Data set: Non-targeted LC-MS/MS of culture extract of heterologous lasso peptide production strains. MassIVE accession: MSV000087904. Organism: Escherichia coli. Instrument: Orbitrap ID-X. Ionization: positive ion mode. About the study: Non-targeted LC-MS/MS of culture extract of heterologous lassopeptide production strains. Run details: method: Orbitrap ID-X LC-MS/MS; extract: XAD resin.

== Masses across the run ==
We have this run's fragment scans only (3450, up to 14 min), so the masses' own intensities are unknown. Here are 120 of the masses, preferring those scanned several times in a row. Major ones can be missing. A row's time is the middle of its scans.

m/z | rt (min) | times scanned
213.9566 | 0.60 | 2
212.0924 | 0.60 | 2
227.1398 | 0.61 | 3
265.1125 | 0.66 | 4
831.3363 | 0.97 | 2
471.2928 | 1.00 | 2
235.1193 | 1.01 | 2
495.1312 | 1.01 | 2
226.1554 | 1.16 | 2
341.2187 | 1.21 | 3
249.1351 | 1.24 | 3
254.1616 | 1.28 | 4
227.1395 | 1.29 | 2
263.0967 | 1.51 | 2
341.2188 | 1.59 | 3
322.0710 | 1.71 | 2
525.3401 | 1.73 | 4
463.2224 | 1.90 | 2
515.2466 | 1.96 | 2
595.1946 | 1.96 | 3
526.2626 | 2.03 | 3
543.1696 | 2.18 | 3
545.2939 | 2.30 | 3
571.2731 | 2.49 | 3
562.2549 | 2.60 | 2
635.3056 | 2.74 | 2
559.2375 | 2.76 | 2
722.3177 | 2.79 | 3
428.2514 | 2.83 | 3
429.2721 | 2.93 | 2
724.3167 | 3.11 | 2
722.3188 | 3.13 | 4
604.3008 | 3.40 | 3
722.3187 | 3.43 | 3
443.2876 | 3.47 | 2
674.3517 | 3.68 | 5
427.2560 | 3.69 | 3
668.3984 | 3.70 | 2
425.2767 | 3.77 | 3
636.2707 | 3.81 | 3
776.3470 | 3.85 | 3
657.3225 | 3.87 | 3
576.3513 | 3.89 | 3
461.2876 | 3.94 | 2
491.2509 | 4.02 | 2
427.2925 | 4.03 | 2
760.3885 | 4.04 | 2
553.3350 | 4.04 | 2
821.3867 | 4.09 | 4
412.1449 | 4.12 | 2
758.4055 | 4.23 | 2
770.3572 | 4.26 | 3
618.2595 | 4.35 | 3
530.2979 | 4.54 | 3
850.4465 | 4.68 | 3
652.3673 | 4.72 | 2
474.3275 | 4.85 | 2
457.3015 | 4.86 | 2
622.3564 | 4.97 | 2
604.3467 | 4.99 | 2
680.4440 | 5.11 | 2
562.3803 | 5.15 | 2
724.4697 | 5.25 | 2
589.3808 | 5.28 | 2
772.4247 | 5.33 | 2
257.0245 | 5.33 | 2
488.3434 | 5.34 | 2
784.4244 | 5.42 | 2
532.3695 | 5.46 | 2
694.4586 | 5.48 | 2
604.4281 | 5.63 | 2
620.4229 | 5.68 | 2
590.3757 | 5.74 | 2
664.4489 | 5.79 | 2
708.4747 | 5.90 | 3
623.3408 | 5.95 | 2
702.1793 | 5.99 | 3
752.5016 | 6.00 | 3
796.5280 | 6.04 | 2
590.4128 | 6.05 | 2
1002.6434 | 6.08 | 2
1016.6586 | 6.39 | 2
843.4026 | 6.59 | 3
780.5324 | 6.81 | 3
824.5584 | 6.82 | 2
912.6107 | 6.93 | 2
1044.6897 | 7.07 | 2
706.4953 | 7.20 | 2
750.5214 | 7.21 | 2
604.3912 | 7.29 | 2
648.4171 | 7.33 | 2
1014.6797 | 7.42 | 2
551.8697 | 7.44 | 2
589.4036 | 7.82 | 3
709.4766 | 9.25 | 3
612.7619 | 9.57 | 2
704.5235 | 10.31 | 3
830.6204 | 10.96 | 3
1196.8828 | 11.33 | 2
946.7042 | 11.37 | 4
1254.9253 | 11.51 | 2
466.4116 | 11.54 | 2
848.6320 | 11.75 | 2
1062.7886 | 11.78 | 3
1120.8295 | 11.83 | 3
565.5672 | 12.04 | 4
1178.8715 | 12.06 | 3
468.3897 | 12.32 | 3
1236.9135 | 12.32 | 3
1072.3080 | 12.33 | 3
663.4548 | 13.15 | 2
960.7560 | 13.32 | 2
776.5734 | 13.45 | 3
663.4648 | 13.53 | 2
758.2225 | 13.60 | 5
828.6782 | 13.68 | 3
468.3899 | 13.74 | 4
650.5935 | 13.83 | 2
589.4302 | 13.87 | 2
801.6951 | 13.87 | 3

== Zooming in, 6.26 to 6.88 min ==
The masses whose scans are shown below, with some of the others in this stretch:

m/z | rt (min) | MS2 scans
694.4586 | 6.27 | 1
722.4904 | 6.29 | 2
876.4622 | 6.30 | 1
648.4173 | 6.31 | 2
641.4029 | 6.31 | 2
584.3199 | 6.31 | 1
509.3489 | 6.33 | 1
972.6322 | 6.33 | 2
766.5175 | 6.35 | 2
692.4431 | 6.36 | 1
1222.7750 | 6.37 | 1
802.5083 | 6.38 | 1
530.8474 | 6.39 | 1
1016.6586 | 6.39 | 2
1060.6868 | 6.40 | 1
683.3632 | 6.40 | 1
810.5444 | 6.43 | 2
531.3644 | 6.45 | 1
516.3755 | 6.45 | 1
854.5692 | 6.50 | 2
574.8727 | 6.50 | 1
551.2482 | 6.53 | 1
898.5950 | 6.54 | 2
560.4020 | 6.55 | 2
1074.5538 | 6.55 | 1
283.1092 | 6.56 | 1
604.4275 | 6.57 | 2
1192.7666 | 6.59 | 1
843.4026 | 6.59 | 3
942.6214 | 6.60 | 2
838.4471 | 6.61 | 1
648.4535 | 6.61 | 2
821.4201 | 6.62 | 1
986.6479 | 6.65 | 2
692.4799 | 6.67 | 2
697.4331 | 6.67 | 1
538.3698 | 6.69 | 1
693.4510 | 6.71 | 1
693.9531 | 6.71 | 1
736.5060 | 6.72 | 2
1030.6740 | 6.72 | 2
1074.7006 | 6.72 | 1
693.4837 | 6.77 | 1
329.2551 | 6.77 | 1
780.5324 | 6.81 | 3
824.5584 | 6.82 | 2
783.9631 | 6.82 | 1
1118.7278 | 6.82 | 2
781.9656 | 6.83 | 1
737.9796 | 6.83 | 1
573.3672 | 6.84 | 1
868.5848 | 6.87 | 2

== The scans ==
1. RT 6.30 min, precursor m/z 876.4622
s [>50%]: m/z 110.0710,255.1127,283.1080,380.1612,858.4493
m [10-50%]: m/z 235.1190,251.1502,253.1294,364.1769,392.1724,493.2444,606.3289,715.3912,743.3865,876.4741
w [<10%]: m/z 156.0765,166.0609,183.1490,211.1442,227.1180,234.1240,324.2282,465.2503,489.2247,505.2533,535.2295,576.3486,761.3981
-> Precursor loses H2O to 858.4493. Low-mass fragments fit 156.0765 C6H10N3O2+, 110.0710 C5H8N3+.

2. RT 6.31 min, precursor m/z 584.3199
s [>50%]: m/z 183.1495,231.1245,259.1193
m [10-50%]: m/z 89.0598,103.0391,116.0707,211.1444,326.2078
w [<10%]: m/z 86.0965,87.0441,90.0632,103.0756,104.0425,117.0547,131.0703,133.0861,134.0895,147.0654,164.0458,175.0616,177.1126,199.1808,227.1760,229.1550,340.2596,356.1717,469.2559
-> Best ion formula, uncertain: C29H42N7O6+.
Annotated peaks: 87.0441: C4H7O2+ | 103.0391: C4H7O3+ | 116.0707: C5H10NO2+ | 164.0458: C7H6N3O2+ | 183.1495: C10H19N2O+ | 211.1444: C11H19N2O2+ | 229.1550: C11H21N2O3+ | 231.1245: C12H15N4O+ | 259.1193: C13H15N4O2+ | 356.1717: C18H22N5O3+

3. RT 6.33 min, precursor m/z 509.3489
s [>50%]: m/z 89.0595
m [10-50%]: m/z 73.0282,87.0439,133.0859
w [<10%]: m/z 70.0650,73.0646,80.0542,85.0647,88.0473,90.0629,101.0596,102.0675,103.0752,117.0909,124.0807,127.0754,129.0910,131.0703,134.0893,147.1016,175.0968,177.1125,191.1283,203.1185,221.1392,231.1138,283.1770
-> Tentative formulas, best first: C29H49O7+ 0.72. If right, neutral C29H48O7, [M+H]+. If C29H49O7+: peaks explained: 101.0596 C5H9O2+, 87.0439 C4H7O2+, 73.0282 C3H5O2+.

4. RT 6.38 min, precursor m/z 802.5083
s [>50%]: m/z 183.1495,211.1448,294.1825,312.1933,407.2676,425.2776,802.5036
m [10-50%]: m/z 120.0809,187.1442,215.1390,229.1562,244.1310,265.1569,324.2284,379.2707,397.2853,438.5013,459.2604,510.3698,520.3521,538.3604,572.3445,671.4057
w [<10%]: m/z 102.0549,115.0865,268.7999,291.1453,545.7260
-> Best ion formula, uncertain: C41H68N7O9+. Another ion of the same compound would help confirm this.
Annotated peaks: 102.0549: C4H8NO2+ | 115.0865: C5H11N2O+ | 120.0809: C8H10N+ | 183.1495: C10H19N2O+ | 187.1442: C9H19N2O2+ | 211.1448: C11H19N2O2+ | 215.1390: C10H19N2O3+ | 244.1310: C11H14N7+ | 265.1569: C17H19N3+• | 324.2284: C17H30N3O3+ | 397.2853: C25H37N2O2+ | 510.3698: C31H48N3O3+ | 538.3604: C27H48N5O6+ | 572.3445: C30H46N5O6+ | 802.5036: precursor

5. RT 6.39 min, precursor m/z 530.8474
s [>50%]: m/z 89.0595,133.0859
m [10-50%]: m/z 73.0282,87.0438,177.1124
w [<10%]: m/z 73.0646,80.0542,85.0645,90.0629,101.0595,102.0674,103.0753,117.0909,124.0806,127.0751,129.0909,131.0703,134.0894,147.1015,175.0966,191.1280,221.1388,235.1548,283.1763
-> Low-mass fragments fit 89.0595 C4H9O2+, 87.0438 C4H7O2+, 73.0282 C3H5O2+.

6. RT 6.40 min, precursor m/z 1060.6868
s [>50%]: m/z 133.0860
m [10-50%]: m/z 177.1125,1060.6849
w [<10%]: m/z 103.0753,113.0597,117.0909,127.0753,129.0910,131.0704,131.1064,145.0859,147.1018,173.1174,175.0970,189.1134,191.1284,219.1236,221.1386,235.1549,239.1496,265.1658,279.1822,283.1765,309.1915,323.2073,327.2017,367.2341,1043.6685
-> Best ion formula, uncertain: C48H102NO23+.
Annotated peaks: 103.0753: C5H11O2+ | 117.0909: C6H13O2+ | 129.0910: C7H13O2+ | 131.0704: C6H11O3+ | 147.1018: C7H15O3+ | 175.0970: C8H15O4+ | 177.1125: C8H17O4+ | 191.1284: C9H19O4+ | 221.1386: C10H21O5+ | 1060.6849: precursor

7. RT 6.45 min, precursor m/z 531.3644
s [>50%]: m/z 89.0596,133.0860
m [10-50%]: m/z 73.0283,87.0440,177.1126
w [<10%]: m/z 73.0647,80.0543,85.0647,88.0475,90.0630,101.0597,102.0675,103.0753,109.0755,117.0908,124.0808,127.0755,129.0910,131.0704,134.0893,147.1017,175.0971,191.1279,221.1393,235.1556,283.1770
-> Low-mass fragments fit 89.0596 C4H9O2+, 87.0440 C4H7O2+, 73.0283 C3H5O2+.

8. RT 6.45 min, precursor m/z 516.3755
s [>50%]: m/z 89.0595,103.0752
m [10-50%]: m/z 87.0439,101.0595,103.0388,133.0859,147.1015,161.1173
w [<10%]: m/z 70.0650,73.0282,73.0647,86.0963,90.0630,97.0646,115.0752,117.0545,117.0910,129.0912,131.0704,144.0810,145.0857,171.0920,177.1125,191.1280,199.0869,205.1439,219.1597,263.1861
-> Likely formula C24H50O10 ([M+NH4]+, ion C24H54NO10+). Likely class: Organooxygen compounds.
Annotated peaks: 73.0282: C3H5O2+ | 87.0439: C4H7O2+ | 89.0595: C4H9O2+ | 101.0595: C5H9O2+ | 103.0388: C4H7O3+ | 103.0752: C5H11O2+ | 115.0752: C6H11O2+ | 117.0545: C5H9O3+ | 117.0910: C6H13O2+ | 147.1015: C7H15O3+ | 161.1173: C8H17O3+ | 177.1125: C8H17O4+ | 205.1439: C10H21O4+ | 219.1597: C11H23O4+

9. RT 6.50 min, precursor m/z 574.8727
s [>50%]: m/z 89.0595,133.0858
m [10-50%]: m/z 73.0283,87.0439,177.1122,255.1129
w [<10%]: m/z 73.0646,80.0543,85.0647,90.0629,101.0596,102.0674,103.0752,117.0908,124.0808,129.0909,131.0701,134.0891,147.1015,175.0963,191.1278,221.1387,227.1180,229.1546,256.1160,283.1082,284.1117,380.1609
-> Low-mass fragments fit 89.0595 C4H9O2+, 87.0439 C4H7O2+, 73.0283 C3H5O2+.

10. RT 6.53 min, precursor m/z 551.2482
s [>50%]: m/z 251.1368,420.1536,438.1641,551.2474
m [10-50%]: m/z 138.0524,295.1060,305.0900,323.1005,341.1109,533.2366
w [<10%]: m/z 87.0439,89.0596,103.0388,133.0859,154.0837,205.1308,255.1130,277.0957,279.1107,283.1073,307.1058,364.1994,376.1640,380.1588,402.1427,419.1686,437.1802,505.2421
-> Likely formula C27H36N4O7 ([M+Na]+, ion C27H36N4NaO7+).
Annotated peaks: 138.0524: C5H9NNaO2+ | 154.0837: C6H13NNaO2+ | 251.1368: C11H20N2NaO3+ | 255.1130: C15H15N2O2+ | 277.0957: C15H14N2NaO2+ | 279.1107: C15H16N2NaO2+ | 295.1060: C15H16N2NaO3+ | 305.0900: C16H14N2NaO3+ | 307.1058: C16H16N2NaO3+ | 323.1005: C16H16N2NaO4+ | 364.1994: C20H27N3NaO2+ | 419.1686: C21H24N4NaO4+ | 420.1536: C21H23N3NaO5+ | 438.1641: C21H25N3NaO6+ | 505.2421: C26H34N4NaO5+ loss of CH2O2 | 533.2366: C27H34N4NaO6+ loss of H2O | 551.2474: precursor

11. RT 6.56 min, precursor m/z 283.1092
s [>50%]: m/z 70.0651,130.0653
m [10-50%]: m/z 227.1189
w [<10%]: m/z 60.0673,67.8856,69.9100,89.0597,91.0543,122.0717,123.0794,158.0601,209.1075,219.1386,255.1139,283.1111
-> Low-mass fragments fit 130.0653 C9H8N+, 89.0597 C4H9O2+, 70.0651 C4H8N+. Tentative formulas, best first: C16H15N2O3+ 0.30.

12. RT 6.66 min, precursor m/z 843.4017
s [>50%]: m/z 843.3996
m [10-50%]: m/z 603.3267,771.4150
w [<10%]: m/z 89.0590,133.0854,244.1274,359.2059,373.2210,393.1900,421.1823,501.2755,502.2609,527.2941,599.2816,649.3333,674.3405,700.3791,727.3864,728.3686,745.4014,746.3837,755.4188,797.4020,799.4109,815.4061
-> Best ion formula, uncertain: C41H56N8NaO10+.
Annotated peaks: 746.3837: C37H53N7NaO8+ loss of C4H3NO2 | 755.4188: C39H56N8NaO6+ loss of C2O4 | 771.4150: C39H56N8NaO7+ loss of C2O3 | 799.4109: C40H56N8NaO8+ loss of CO2 | 815.4061: C40H56N8NaO9+ loss of CO | 843.3996: precursor

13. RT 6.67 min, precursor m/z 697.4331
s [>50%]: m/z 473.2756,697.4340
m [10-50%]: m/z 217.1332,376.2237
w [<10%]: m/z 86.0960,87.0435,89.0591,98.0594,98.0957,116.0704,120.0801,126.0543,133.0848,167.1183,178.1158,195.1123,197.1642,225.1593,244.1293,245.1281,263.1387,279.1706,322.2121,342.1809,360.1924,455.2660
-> Low-mass fragments fit 120.0801 C8H10N+, 98.0957 C6H12N+, 89.0591 C4H9O2+.

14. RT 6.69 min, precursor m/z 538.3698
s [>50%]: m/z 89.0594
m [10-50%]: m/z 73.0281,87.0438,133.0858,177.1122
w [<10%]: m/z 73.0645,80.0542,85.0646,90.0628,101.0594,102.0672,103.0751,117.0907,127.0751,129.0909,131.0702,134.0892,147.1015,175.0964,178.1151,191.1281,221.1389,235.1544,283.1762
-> Low-mass fragments fit 89.0594 C4H9O2+, 87.0438 C4H7O2+, 73.0281 C3H5O2+.

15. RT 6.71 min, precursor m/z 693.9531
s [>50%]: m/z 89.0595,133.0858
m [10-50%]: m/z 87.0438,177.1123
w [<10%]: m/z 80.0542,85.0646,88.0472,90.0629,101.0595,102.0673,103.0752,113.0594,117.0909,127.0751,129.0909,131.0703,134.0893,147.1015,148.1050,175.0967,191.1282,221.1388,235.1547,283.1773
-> Low-mass fragments fit 147.1015 C7H15O3+, 89.0595 C4H9O2+, 87.0438 C4H7O2+.

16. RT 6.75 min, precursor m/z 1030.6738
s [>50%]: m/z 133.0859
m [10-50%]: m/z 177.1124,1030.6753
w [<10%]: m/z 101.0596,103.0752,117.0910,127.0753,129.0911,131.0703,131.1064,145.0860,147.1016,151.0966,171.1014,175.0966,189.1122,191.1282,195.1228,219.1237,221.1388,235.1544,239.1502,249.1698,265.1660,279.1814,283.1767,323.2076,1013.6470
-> Low-mass fragments fit 147.1016 C7H15O3+, 131.0703 C6H11O3+, 101.0596 C5H9O2+.

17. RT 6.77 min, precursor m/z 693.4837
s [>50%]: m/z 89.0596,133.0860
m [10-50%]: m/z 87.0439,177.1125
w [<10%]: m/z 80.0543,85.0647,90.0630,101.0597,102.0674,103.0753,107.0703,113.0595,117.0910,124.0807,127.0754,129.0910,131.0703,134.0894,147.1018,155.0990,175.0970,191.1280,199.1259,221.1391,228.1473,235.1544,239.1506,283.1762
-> Best ion formula, uncertain: C32H70NO14+. The selected precursor is its M+1 isotope peak.

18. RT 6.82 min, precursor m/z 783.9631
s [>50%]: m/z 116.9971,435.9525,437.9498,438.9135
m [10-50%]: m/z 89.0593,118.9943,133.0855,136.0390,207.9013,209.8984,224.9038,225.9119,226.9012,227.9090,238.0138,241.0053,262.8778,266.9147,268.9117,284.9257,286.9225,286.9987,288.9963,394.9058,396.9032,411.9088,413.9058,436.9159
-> Low-mass fragments fit 89.0593 C4H9O2+.

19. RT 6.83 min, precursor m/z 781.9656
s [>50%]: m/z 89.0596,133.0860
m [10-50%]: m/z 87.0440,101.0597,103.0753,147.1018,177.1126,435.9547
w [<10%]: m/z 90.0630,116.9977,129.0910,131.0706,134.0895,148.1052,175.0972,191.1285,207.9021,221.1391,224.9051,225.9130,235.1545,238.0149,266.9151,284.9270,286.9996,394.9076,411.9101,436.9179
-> Low-mass fragments fit 147.1018 C7H15O3+, 131.0706 C6H11O3+, 103.0753 C5H11O2+, 101.0597 C5H9O2+, 89.0596 C4H9O2+, 87.0440 C4H7O2+.

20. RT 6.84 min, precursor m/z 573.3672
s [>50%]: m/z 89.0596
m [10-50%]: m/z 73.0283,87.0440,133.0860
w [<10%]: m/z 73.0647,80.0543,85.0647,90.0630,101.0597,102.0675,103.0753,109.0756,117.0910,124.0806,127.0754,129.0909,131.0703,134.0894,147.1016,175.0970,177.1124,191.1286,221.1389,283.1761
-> Tentative formulas, best first: C27H57O10S+ 0.83. If right, neutral C27H56O10S, [M+H]+. If C27H57O10S+: assigned ions: 177.1124 C8H17O4+, 101.0597 C5H9O2+, 89.0596 C4H9O2+, 87.0440 C4H7O2+, 73.0283 C3H5O2+.

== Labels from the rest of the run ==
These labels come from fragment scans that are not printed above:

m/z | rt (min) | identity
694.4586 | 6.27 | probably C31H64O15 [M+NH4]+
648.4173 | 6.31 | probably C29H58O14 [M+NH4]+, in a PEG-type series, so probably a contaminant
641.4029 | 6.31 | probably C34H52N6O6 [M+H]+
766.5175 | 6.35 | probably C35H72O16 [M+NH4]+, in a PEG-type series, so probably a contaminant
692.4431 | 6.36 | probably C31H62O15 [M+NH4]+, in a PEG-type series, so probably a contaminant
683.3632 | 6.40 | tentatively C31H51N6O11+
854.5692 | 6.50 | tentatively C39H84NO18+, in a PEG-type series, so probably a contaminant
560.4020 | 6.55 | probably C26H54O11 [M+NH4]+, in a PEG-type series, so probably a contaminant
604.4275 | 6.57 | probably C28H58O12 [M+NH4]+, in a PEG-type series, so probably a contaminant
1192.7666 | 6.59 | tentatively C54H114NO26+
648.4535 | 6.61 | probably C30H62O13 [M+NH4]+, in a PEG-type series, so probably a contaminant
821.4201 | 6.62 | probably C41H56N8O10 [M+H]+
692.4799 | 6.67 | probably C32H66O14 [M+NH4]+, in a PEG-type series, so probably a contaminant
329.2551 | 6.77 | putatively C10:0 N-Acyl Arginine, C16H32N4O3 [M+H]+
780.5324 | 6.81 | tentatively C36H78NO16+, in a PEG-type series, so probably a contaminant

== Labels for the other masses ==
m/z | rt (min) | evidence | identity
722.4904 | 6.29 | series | likely an ethoxylated polymer, one of a series 44.026 Da apart in neutral mass
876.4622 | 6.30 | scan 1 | unassigned
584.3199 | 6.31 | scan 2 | tentatively C29H42N7O6+
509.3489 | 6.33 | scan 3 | unassigned
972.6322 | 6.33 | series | likely an ethoxylated polymer, one of a series 44.026 Da apart in neutral mass
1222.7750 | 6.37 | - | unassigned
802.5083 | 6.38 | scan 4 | tentatively C41H68N7O9+
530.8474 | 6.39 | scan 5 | unassigned
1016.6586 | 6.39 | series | likely an ethoxylated polymer, one of a series 44.026 Da apart in neutral mass
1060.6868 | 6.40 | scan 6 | tentatively C48H102NO23+, in a PEG-type series, so probably a contaminant
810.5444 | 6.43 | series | likely an ethoxylated polymer, one of a series 44.026 Da apart in neutral mass
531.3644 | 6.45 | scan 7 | unassigned
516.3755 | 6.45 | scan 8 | probably C24H50O10 [M+NH4]+
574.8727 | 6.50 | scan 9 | unassigned
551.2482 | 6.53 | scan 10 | probably C27H36N4O7 [M+Na]+
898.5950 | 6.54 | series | likely an ethoxylated polymer, one of a series 44.026 Da apart in neutral mass
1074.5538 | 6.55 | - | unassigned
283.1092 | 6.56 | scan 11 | unassigned
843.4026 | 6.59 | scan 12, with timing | probably [M+Na]+ of the molecule that gives 821.4201 (C41H56N8O10)
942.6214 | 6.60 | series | likely an ethoxylated polymer, one of a series 44.026 Da apart in neutral mass
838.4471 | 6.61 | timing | probably [M+NH4]+ of the molecule that gives 821.4201 (C41H56N8O10)
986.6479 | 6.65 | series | likely an ethoxylated polymer, one of a series 44.026 Da apart in neutral mass
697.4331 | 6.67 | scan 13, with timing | probably [M+Na]+ of the molecule that gives 692.4799 (C32H66O14), in a PEG-type series, so probably a contaminant
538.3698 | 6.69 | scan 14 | unassigned
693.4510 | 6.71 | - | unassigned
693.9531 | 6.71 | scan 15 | unassigned
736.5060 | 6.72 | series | likely an ethoxylated polymer, one of a series 44.026 Da apart in neutral mass
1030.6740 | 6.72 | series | likely an ethoxylated polymer, one of a series 44.026 Da apart in neutral mass
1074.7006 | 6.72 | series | likely an ethoxylated polymer, one of a series 44.026 Da apart in neutral mass
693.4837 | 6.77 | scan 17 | perhaps an isotope peak of C32H70NO14+
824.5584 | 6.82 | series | likely an ethoxylated polymer, one of a series 44.026 Da apart in neutral mass
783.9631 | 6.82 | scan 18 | unassigned
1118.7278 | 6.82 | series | likely an ethoxylated polymer, one of a series 44.026 Da apart in neutral mass
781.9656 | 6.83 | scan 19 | unassigned
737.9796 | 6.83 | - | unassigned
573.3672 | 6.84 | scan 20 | unassigned
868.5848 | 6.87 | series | likely an ethoxylated polymer, one of a series 44.026 Da apart in neutral mass

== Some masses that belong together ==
- At 6.62 min, 3 masses probably come from one molecule, C41H56N8O10: 821.4201 [M+H]+, 843.4026 [M+Na]+ and 838.4471 [M+NH4]+.
- At 6.67 min, 2 masses probably come from one molecule, C32H66O14, in a PEG-type series, so probably a contaminant: 692.4799 [M+NH4]+ and 697.4331 [M+Na]+.